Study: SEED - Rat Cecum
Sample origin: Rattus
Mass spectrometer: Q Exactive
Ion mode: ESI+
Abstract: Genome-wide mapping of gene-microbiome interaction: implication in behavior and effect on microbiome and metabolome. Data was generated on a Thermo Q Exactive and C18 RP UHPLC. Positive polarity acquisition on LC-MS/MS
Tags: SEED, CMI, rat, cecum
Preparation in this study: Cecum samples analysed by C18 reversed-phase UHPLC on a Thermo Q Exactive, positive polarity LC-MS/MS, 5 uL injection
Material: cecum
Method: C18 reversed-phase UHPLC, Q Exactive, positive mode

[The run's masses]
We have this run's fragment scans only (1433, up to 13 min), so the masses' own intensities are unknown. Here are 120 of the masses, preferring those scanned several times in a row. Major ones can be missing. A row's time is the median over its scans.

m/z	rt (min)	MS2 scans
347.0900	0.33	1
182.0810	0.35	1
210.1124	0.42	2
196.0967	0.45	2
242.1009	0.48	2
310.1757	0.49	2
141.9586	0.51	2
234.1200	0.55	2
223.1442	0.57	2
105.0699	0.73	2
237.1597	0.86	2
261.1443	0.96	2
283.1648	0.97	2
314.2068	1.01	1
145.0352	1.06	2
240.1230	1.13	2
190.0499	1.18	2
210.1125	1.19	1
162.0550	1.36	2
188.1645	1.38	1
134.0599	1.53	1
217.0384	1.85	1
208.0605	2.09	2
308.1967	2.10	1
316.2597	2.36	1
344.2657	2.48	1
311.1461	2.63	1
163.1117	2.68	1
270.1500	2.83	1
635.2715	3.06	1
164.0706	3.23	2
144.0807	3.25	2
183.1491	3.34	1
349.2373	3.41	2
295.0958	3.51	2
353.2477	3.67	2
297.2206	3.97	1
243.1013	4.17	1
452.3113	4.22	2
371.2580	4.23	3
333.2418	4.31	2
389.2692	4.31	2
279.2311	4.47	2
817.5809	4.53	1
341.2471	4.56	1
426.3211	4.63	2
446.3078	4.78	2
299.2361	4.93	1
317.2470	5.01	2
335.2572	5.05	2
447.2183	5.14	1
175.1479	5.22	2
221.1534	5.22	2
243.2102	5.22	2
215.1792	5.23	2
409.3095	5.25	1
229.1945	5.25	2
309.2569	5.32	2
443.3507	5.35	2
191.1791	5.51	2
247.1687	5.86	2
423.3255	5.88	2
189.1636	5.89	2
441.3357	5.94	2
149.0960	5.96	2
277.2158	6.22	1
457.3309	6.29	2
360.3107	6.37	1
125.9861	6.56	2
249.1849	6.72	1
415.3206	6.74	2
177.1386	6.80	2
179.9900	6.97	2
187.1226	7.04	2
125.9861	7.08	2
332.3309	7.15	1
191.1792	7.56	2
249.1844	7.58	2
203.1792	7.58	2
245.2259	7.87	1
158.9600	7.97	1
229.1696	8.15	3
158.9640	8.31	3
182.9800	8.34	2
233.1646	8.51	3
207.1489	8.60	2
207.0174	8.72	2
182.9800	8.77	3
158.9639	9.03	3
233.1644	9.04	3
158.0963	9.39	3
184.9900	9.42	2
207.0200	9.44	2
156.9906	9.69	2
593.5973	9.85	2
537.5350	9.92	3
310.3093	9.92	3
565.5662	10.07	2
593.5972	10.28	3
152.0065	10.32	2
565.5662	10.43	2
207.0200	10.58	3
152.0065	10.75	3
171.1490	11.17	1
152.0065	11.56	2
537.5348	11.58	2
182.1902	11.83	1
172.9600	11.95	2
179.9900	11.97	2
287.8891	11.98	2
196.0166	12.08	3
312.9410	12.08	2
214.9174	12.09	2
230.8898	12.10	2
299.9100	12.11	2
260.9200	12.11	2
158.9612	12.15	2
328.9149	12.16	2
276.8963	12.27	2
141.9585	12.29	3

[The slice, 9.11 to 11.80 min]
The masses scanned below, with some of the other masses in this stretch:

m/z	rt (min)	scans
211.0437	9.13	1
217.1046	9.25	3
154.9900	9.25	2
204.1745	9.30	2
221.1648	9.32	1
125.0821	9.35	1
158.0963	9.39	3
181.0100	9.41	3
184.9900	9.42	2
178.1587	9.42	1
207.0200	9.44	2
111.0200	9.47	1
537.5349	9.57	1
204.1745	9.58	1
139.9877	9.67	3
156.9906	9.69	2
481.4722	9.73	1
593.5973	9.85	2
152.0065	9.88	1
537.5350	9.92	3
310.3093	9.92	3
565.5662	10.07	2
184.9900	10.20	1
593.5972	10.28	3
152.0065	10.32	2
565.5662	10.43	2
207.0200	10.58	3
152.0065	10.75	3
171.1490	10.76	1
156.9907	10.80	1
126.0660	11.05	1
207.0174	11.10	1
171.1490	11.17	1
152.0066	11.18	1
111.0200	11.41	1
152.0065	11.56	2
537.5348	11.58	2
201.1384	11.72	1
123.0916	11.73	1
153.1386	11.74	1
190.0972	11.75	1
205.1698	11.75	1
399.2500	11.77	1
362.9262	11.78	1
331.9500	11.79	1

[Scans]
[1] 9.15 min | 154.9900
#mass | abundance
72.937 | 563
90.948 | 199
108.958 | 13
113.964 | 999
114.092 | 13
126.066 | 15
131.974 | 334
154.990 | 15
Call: Reads as inorganic or metal-containing ion. Confidence 0.80.

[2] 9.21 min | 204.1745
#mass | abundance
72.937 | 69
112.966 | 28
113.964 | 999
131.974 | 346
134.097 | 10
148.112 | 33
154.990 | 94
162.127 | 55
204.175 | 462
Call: Best ion formula, uncertain: C14H22N+. This spectrum alone may not be enough to confirm it. Some main peaks are unassigned, so the spectrum may be mixed.

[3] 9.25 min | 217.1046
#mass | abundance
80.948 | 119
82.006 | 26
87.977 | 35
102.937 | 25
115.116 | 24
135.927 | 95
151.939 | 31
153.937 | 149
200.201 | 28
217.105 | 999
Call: Reads as inorganic or metal-containing ion. Confidence 0.80.

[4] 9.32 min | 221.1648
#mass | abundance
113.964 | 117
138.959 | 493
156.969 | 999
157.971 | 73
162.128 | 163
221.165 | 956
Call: Composition C13H21N2O+; not identified further. A better scan would help confirm this. Some main peaks are unassigned, so the spectrum may be mixed.

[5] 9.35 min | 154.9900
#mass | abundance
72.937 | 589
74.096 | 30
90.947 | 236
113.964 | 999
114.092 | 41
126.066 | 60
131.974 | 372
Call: Reads as inorganic or metal-containing ion. Confidence 0.80.

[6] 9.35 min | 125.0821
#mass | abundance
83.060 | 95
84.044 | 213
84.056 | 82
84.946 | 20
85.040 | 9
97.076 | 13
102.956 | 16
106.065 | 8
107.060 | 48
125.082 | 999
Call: Best ion formula, uncertain: C5H9N4+.

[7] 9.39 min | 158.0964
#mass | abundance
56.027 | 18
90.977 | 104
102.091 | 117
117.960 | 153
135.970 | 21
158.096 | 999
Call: Reads as inorganic or metal-containing ion. A better scan would help confirm this. Confidence 0.78.

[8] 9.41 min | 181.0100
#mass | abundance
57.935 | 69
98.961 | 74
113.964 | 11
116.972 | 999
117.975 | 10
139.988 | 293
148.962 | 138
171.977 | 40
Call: Reads as inorganic or metal-containing ion. Confidence 0.80.

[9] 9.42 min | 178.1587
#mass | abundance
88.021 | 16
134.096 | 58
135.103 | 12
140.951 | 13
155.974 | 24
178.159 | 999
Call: Composition C12H20N+; not identified further. Confidence 0.99.
Assigned peaks:
  134.096 C9H12N+ (loss of C3H8)
  135.103 C9H13N+•
  178.159 C12H20N+ (precursor)

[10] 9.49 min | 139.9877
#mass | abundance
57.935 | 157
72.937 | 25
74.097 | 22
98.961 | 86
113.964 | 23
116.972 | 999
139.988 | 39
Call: Reads as inorganic or metal-containing ion. A better scan would help confirm this. Confidence 0.78.

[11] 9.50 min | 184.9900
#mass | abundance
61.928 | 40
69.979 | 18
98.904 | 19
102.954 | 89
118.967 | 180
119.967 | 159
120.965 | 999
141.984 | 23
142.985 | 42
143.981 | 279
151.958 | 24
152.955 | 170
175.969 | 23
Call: Reads as inorganic or metal-containing ion. Confidence 0.80.

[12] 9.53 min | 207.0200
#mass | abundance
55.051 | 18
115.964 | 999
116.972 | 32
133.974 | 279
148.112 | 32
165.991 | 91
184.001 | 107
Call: Reads as inorganic or metal-containing ion. A better scan would help confirm this. Confidence 0.78.

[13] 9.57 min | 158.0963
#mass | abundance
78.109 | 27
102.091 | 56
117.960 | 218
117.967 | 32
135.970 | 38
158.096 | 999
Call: Reads as inorganic or metal-containing ion. A better scan would help confirm this. Confidence 0.78.

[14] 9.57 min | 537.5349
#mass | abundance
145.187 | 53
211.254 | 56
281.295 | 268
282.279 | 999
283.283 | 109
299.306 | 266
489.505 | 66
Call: Tentatively N-[2-(hexadecanoylamino)ethyl]hexadecanamide, CCCCCCCCCCCCCCCC(=O)NCCNC(=O)CCCCCCCCCCCCCCC or a related isomer (C34H68N2O2, [M+H]+). Confidence 0.68. Class: Fatty Acyls.
Assigned peaks:
  281.295 C18H37N2+
  282.279 C18H36NO+
  299.306 C18H39N2O+

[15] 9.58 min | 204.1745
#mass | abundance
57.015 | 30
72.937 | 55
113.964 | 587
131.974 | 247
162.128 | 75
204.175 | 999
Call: Best ion formula, uncertain: C14H22N+. A better scan would help confirm this.

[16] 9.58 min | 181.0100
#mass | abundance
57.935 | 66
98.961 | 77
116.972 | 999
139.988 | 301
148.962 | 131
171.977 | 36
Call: Reads as inorganic or metal-containing ion. Confidence 0.80.

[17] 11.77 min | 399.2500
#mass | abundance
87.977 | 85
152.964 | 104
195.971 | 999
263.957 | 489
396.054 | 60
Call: Best ion formula, uncertain: C18H40O7P+. Some main peaks are unassigned, so the spectrum may be mixed.

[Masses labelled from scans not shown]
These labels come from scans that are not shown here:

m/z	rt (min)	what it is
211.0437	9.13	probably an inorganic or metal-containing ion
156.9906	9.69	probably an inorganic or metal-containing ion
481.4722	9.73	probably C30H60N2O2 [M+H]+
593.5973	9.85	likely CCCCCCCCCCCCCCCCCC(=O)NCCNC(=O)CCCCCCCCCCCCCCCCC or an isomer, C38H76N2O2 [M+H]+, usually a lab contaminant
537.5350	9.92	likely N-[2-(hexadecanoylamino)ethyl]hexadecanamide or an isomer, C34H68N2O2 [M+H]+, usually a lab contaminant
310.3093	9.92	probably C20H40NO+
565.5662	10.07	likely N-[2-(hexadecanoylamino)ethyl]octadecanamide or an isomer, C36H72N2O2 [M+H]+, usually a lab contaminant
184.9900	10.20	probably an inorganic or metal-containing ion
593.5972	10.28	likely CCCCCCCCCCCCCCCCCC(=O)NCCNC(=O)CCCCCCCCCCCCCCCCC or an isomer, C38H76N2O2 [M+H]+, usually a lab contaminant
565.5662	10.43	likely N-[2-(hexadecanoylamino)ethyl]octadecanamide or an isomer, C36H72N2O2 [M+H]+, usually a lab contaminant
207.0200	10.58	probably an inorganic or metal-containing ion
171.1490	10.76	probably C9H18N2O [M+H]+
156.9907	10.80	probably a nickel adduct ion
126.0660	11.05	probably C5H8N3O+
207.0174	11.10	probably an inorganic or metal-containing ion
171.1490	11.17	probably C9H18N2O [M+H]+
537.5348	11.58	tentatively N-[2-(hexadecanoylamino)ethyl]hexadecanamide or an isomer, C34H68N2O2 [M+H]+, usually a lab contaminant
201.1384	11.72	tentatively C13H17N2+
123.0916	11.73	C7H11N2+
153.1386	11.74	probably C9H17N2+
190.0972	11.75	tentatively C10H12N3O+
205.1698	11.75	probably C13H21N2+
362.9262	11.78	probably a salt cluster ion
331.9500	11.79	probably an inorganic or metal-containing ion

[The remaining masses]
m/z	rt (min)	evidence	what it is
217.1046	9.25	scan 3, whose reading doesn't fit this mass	unassigned
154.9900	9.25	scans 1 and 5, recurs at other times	probably an inorganic or metal-containing ion (perhaps background, or a peak's tail)
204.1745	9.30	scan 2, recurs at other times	tentatively C14H22N+ (the spectrum may be mixed) (perhaps background, or a peak's tail)
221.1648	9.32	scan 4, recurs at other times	probably C13H21N2O+ (the spectrum may be mixed) (perhaps background, or a peak's tail)
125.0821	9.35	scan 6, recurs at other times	tentatively C5H9N4+ (perhaps background, or a peak's tail)
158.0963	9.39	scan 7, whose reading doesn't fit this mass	unassigned
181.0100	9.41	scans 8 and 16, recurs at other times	probably an inorganic or metal-containing ion (perhaps background, or a peak's tail)
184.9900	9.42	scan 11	probably an inorganic or metal-containing ion
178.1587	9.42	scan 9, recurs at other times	C12H20N+ (perhaps background, or a peak's tail)
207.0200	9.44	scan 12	probably an inorganic or metal-containing ion
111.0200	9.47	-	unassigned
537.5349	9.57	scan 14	tentatively N-[2-(hexadecanoylamino)ethyl]hexadecanamide or an isomer, C34H68N2O2 [M+H]+, usually a lab contaminant
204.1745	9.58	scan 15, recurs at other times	tentatively C14H22N+ (perhaps background, or a peak's tail)
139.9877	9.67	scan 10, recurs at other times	probably an inorganic or metal-containing ion (perhaps background, or a peak's tail)
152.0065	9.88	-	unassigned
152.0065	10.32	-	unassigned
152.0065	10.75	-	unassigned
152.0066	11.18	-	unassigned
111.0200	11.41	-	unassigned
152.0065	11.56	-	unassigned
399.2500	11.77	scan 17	tentatively C18H40O7P+ (the spectrum may be mixed)